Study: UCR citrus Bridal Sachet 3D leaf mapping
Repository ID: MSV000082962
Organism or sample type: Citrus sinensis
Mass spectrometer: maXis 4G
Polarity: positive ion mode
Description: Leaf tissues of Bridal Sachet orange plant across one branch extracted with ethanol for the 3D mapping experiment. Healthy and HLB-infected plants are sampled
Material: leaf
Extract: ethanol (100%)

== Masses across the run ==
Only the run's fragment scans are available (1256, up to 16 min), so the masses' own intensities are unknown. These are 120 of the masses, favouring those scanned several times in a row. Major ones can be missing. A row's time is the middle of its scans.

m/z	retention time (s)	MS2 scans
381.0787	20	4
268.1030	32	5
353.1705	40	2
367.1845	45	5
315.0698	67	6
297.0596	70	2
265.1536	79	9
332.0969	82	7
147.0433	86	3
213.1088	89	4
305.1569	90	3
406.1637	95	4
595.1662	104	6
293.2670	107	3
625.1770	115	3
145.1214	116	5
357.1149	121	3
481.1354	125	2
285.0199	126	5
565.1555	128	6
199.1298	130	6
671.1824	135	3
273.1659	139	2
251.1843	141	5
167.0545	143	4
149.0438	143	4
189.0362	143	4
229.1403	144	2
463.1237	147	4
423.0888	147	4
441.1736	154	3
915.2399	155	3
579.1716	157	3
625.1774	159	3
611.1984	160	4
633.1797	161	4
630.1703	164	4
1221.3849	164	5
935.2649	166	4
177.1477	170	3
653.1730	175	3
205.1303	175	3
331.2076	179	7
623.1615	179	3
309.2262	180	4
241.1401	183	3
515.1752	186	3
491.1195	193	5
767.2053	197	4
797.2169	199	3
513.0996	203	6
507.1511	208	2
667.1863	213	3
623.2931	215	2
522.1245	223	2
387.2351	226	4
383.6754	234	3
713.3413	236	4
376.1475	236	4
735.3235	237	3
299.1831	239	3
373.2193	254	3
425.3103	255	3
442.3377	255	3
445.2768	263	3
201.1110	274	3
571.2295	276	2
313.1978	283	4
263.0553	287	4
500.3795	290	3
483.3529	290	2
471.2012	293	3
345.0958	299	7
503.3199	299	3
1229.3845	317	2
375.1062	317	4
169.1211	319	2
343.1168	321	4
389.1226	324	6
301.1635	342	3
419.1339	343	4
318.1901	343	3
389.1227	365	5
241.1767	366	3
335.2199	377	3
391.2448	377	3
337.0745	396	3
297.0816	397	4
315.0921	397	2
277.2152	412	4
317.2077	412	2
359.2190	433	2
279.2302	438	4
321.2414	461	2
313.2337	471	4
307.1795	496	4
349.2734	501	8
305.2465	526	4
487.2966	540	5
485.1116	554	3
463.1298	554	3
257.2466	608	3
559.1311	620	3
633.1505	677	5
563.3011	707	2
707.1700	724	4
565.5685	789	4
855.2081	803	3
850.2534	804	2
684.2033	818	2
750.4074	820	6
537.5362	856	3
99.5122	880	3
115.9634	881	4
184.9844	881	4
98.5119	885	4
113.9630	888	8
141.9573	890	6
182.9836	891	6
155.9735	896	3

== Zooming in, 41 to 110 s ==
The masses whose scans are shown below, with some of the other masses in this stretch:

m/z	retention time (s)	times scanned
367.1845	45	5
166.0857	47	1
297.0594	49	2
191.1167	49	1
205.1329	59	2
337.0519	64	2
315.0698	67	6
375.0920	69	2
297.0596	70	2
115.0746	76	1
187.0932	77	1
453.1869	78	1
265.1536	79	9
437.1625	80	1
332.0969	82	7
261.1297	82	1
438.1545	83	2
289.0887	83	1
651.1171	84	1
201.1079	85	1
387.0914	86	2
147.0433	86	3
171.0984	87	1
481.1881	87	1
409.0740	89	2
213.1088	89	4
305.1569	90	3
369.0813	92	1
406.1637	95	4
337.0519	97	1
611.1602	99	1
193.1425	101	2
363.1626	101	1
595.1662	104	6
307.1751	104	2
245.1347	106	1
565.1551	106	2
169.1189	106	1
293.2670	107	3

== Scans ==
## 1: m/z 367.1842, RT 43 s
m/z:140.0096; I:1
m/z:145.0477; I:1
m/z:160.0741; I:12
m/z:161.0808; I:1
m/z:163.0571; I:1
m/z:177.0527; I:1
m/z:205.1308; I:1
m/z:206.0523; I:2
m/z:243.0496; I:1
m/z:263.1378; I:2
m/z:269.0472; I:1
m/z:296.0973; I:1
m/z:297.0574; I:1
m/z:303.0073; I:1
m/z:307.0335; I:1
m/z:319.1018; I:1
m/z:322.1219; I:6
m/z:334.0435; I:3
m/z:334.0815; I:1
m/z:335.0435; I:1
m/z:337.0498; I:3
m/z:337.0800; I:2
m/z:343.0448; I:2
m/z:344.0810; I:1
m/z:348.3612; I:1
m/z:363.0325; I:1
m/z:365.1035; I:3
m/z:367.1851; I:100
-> Composition C18H27N2O6+; not identified further. A better scan would help confirm this.

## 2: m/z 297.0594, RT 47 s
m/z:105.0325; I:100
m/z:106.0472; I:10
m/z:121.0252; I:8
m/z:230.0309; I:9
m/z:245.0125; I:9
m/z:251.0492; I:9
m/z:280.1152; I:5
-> C13H13O8+; most likely C13H12O8 as [M+H]+. No structure assigned. A better scan would help confirm this. Estimated probability 0.72.
Assigned peaks:
105.0325 C7H5O+
Structure candidates for C13H12O8 [M+H]+, most likely first:
2-(2-benzoyloxy-2-oxoethyl)-2-hydroxybutanedioic acid, O=C(O)CC(O)(CC(=O)OC(=O)c1ccccc1)C(=O)O (8%)
2-benzoyloxypropane-1,2,3-tricarboxylic acid, O=C(O)CC(CC(=O)O)(OC(=O)c1ccccc1)C(=O)O (5%)
something else (87%)

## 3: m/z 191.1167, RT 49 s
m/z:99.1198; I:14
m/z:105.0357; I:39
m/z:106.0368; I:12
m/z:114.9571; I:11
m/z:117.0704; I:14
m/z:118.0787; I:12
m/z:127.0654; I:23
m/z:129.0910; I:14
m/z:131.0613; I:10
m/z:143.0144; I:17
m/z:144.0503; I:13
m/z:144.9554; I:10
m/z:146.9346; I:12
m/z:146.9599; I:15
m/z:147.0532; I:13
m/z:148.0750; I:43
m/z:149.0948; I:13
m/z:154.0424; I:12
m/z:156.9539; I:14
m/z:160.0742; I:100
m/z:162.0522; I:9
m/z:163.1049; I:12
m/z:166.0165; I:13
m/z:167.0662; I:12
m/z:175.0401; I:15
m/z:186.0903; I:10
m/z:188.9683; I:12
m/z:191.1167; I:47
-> Composition C11H15N2O+; not identified further. A better scan would help confirm this.

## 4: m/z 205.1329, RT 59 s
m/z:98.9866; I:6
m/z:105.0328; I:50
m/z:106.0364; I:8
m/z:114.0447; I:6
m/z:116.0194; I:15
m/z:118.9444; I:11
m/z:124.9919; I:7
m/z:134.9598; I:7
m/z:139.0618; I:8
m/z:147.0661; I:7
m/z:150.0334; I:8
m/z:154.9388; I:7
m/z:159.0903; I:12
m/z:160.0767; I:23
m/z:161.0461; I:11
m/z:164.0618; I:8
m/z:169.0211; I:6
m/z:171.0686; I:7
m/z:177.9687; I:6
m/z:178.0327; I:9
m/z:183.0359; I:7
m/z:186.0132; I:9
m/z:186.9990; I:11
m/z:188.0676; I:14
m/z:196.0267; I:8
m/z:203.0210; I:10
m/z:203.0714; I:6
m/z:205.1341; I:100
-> Best ion formula, uncertain: C12H17N2O+. A better scan would help confirm this.

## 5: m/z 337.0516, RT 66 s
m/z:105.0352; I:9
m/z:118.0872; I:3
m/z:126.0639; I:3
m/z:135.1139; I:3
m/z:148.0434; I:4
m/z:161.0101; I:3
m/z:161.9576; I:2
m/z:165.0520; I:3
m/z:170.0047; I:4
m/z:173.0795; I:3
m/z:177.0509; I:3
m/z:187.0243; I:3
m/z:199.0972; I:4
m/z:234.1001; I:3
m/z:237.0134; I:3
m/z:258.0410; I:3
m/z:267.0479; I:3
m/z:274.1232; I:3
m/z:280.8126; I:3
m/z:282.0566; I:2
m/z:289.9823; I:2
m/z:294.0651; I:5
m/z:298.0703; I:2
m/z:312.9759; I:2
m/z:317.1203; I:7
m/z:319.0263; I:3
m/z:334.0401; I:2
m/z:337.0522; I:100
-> Composition C13H14NaO9+; not identified further. This ion alone may not settle the call.

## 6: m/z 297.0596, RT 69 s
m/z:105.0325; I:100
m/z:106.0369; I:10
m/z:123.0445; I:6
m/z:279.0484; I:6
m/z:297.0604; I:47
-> C13H13O8+; most likely C13H12O8 as [M+H]+. No structure assigned. A better scan would help confirm this. Estimated probability 0.72.
Assigned peaks:
297.0604 precursor
279.0484 C13H11O7+ loss of H2O
123.0445 C7H7O2+
105.0325 C7H5O+
Structure candidates for C13H12O8 [M+H]+, most likely first:
2-(2-benzoyloxy-2-oxoethyl)-2-hydroxybutanedioic acid, O=C(O)CC(O)(CC(=O)OC(=O)c1ccccc1)C(=O)O (8%)
2-benzoyloxypropane-1,2,3-tricarboxylic acid, O=C(O)CC(CC(=O)O)(OC(=O)c1ccccc1)C(=O)O (5%)
something else (87%)

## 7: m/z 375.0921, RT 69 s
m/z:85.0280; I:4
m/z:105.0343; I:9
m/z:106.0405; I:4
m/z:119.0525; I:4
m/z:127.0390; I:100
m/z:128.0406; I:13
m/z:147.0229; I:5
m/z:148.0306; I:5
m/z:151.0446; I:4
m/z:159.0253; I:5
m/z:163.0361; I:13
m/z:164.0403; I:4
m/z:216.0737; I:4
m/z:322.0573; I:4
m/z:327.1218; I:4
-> C15H19O11+; most likely C15H18O11 as [M+H]+. No structure assigned. A better scan would help confirm this. Estimated probability 0.92.
Assigned peaks:
127.0390 C6H7O3+
105.0343 C7H5O+
85.0280 C4H5O2+
Structure candidates for C15H18O11 [M+H]+, most likely first:
Cc1occc(=O)c1OC1OC(COC(=O)CC(=O)O)C(O)C(O)C1O (in silico) (18%)
something else (82%)

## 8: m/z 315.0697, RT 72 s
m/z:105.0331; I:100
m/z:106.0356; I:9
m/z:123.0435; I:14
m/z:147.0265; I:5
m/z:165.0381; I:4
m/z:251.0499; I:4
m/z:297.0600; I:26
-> [M+H]+ of C13H14O9; best candidate, uncertain: 2-benzoyloxy-3,4,5-trihydroxyhexanedioic acid, O=C(OC(C(=O)O)C(O)C(O)C(O)C(=O)O)c1ccccc1. Estimated probability 0.64.
Assigned peaks:
297.0600 C13H13O8+ loss of H2O
165.0381 C5H9O6+
123.0435 C7H7O2+
105.0331 C7H5O+
Structure candidates for C13H14O9 [M+H]+, most likely first:
2-benzoyloxy-3,4,5-trihydroxyhexanedioic acid, O=C(OC(C(=O)O)C(O)C(O)C(O)C(=O)O)c1ccccc1 (64%)
something else (36%)

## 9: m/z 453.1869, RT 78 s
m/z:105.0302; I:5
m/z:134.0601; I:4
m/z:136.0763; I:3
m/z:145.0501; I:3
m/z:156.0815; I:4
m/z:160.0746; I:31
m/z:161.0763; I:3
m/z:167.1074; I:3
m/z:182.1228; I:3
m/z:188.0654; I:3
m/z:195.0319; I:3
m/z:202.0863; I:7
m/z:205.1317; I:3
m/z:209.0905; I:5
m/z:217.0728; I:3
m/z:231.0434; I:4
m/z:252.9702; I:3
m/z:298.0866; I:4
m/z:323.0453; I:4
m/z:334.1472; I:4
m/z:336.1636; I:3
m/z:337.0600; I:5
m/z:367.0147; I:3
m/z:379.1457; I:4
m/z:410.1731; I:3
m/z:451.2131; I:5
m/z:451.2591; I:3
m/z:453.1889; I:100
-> C21H29N2O9+; most likely C21H28N2O9 as [M+H]+. No structure assigned. A better scan would help confirm this. Estimated probability 0.92.
Assigned peaks:
453.1889 precursor
379.1457 C18H23N2O7+ loss of C3H6O2
334.1472 C14H24NO8+
209.0905 C10H13N2O3+
205.1317 C12H17N2O+
202.0863 C12H12NO2+
167.1074 C10H15O2+
160.0746 C10H10NO+
156.0815 C11H10N+
145.0501 C6H9O4+
136.0763 C8H10NO+
134.0601 C8H8NO+
105.0302 C2H5N2O3+

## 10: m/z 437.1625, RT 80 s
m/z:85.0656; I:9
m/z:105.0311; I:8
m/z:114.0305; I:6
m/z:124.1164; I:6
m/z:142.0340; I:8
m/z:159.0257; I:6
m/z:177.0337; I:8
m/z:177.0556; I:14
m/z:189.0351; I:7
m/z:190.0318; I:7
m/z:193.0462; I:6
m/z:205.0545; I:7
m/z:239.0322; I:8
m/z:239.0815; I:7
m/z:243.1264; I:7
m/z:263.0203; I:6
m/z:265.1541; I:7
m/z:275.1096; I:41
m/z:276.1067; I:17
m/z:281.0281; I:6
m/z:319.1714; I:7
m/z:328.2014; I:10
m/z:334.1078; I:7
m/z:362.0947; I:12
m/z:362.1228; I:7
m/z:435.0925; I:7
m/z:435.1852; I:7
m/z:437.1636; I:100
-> Composition C16H30NaO12+; not identified further. This ion alone may not settle the call.

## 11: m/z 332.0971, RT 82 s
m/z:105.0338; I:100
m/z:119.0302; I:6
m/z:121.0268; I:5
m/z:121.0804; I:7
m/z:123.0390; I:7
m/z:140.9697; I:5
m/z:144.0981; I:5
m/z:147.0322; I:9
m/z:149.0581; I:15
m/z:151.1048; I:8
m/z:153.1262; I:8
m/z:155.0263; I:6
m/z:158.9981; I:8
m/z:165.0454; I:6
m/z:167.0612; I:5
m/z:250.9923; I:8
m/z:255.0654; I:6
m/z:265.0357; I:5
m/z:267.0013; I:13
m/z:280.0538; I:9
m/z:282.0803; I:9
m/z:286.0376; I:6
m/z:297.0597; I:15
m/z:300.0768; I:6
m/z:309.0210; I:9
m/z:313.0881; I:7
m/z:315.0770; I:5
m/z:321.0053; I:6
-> C13H18NO9+; most likely C13H14O9 as [M+NH4]+. No structure assigned. A better scan would help confirm this. Estimated probability 0.93.
Assigned peaks:
297.0597 C13H13O8+ loss of H2O + NH3
282.0803 C9H16NO9+ loss of C4H2
265.0357 C12H9O7+
153.1262 C10H17O+
149.0581 C9H9O2+
121.0268 C7H5O2+
105.0338 C7H5O+
Structure candidates for C13H14O9 [M+NH4]+, most likely first:
2-benzoyloxy-3,4,5-trihydroxyhexanedioic acid, O=C(OC(C(=O)O)C(O)C(O)C(O)C(=O)O)c1ccccc1 (45%)
O=C(OC(C(O)C(=O)O)C(O)C(O)C(=O)O)c1ccccc1 (in silico) (4%)
something else (51%)

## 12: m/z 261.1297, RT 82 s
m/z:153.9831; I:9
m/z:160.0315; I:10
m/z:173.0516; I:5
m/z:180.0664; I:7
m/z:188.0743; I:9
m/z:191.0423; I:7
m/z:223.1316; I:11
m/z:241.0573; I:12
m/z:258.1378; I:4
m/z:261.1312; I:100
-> Composition C10H22NaO6+; not identified further. This ion alone may not settle the call.

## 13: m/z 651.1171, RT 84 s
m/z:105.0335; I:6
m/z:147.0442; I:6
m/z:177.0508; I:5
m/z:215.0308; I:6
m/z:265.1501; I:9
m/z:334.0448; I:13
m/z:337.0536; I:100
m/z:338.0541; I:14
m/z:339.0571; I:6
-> Comes out with scan 11, and the two masses fit one molecule, C13H14O9, as [M+NH4]+ there and [2M+Na]+ here. The ion is then C26H28NaO18+.
Assigned peaks:
215.0308 C10H8NaO4+
177.0508 C8H10NaO3+
147.0442 C9H7O2+
105.0335 C7H5O+

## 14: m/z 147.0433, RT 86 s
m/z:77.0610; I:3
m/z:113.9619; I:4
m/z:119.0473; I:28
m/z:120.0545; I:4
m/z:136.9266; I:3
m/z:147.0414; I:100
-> Neutral losses: CO to 119.0473. Tentative formulas, best first: C9H7O2+ 0.65.

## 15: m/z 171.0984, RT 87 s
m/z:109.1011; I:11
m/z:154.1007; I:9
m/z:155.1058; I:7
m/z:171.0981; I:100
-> Best ion formula, uncertain: C7H16NaO3+. This ion alone may not settle the call.

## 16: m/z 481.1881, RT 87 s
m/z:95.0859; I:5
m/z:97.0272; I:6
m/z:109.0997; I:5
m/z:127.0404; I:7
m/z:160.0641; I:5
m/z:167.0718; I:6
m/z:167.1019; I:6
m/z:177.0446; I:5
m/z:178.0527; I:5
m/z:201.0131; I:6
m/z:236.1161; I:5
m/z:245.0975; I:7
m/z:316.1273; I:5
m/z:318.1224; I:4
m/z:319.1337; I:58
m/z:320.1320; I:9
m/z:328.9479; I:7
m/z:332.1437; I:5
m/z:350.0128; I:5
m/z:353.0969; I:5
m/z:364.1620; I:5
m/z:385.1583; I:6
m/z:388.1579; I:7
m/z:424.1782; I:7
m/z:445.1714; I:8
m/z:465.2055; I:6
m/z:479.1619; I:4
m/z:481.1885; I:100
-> Best ion formula, uncertain: C18H34NaO13+. This ion alone may not settle the call. Estimated probability 0.70.
Assigned peaks:
481.1885 precursor
319.1337 C12H24NaO8+
95.0859 C7H11+

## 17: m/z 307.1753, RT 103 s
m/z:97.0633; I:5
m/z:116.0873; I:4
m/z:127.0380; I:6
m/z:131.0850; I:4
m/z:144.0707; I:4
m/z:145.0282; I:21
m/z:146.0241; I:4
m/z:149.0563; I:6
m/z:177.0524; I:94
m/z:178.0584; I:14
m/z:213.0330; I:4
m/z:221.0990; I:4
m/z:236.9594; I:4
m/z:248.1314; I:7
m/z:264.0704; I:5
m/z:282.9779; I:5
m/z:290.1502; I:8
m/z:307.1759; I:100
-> Likely Feruloyl agmatine, COc1cc(C=CC(=O)NCCCCNC(=N)N)ccc1O (C15H22N4O3, [M+H]+). Estimated probability 0.81.
Assigned peaks:
307.1759 precursor
290.1502 C15H20N3O3+ loss of NH3
145.0282 C9H5O2+
131.0850 C10H11+
127.0380 C6H7O3+
Structure candidates for C15H22N4O3 [M+H]+, most likely first:
Feruloyl agmatine, COc1cc(C=CC(=O)NCCCCNC(=N)N)ccc1O (81%)
something else (19%)

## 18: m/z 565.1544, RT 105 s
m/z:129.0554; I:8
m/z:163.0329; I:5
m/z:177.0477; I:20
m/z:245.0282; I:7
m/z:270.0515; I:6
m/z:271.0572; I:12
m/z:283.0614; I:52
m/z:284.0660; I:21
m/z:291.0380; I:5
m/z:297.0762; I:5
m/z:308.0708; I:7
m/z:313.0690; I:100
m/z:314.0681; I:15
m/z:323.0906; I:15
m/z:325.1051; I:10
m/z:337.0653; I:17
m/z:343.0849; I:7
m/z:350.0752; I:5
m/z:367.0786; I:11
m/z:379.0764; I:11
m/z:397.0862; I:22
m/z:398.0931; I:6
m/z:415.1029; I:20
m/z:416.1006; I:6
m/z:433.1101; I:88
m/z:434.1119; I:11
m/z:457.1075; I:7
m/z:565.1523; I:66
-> C26H29O14+; most likely C26H28O14 as [M+H]+. No structure assigned. Estimated probability 0.96.
Assigned peaks:
565.1523 precursor
457.1075 C23H21O10+
433.1101 C21H21O10+
367.0786 C20H15O7+
343.0849 C11H19O12+
325.1051 C19H17O5+
323.0906 C19H15O5+
313.0690 C17H13O6+
297.0762 C17H13O5+
283.0614 C16H11O5+
271.0572 C15H11O5+
245.0282 C9H9O8+
129.0554 C6H9O3+
Structure candidates for C26H28O14 [M+H]+, most likely first:
Isovitexin 2''-O-arabinoside, O=c1cc(-c2ccc(O)cc2)oc2cc(O)c(C3OC(CO)C(O)C(O)C3OC3OCC(O)C(O)C3O)c(O)c12 (10%)
O=c1cc(-c2ccc(O)cc2)oc2c(C3OC(CO)C(O)C(O)C3OC3OCC(O)C(O)C3O)c(O)cc(O)c12 (6%)
O=c1cc(-c2ccc(O)cc2)oc2c(C3OC(CO)C(O)C(O)C3OC3OC(CO)C(O)C3O)c(O)cc(O)c12 (4%)
something else (80%)

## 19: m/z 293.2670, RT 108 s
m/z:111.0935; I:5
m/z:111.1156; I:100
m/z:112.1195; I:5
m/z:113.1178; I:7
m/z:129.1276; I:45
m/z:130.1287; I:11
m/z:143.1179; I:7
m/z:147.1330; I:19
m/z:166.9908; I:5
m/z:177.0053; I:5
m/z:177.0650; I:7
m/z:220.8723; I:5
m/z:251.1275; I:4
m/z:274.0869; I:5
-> Composition C16H37O4+; not identified further. A better scan would help confirm this. Estimated probability 0.97.
Assigned peaks:
129.1276 C8H17O+
111.1156 C8H15+

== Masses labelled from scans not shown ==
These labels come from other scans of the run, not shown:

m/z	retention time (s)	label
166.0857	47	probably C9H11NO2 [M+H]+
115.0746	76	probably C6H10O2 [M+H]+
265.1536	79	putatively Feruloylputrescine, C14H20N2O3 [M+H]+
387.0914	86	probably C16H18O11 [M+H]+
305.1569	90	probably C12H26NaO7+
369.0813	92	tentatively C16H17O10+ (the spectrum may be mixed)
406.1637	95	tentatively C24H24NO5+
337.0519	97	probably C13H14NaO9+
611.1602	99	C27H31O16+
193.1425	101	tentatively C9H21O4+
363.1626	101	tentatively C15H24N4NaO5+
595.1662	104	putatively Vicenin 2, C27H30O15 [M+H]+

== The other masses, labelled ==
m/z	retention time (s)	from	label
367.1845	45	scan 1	probably C18H27N2O6+
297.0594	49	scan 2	probably C13H12O8 [M+H]+
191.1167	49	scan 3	probably C11H15N2O+
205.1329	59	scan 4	tentatively C12H17N2O+
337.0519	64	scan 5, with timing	probably [M+Na]+ of the molecule that gives 315.0698 (C13H14O9)
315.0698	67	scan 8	tentatively 2-benzoyloxy-3,4,5-trihydroxyhexanedioic acid, C13H14O9 [M+H]+
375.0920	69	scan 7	probably C15H18O11 [M+H]+
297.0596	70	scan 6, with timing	probably [M+H-H2O]+ of the molecule that gives 315.0698 (C13H14O9)
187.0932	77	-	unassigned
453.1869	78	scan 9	probably C21H28N2O9 [M+H]+
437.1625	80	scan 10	probably C16H30NaO12+
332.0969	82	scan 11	probably C13H14O9 [M+NH4]+
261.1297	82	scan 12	probably C10H22NaO6+
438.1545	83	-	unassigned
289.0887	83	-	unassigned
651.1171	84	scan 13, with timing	probably [2M+Na]+ of the molecule that gives 332.0969 (C13H14O9)
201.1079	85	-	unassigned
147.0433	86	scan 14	unassigned
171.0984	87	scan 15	tentatively C7H16NaO3+
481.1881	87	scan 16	tentatively C18H34NaO13+
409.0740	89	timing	probably [M+Na]+ of the molecule that gives 387.0914 (C16H18O11)
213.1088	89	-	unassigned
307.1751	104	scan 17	likely Feruloyl agmatine, C15H22N4O3 [M+H]+
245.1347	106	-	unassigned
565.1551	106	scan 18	probably C26H28O14 [M+H]+
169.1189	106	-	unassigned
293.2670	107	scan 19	probably C16H37O4+

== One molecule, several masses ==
- At 67 s, 3 masses probably come from one molecule, tentatively 2-benzoyloxy-3,4,5-trihydroxyhexanedioic acid (C13H14O9): 315.0698 [M+H]+, 337.0519 [M+Na]+ and 297.0596 [M+H-H2O]+.
- At 82 s, 2 masses probably come from one molecule, C13H14O9: 332.0969 [M+NH4]+ and 651.1171 [2M+Na]+.
- At 86 s, 2 masses probably come from one molecule, C16H18O11: 387.0914 [M+H]+ and 409.0740 [M+Na]+.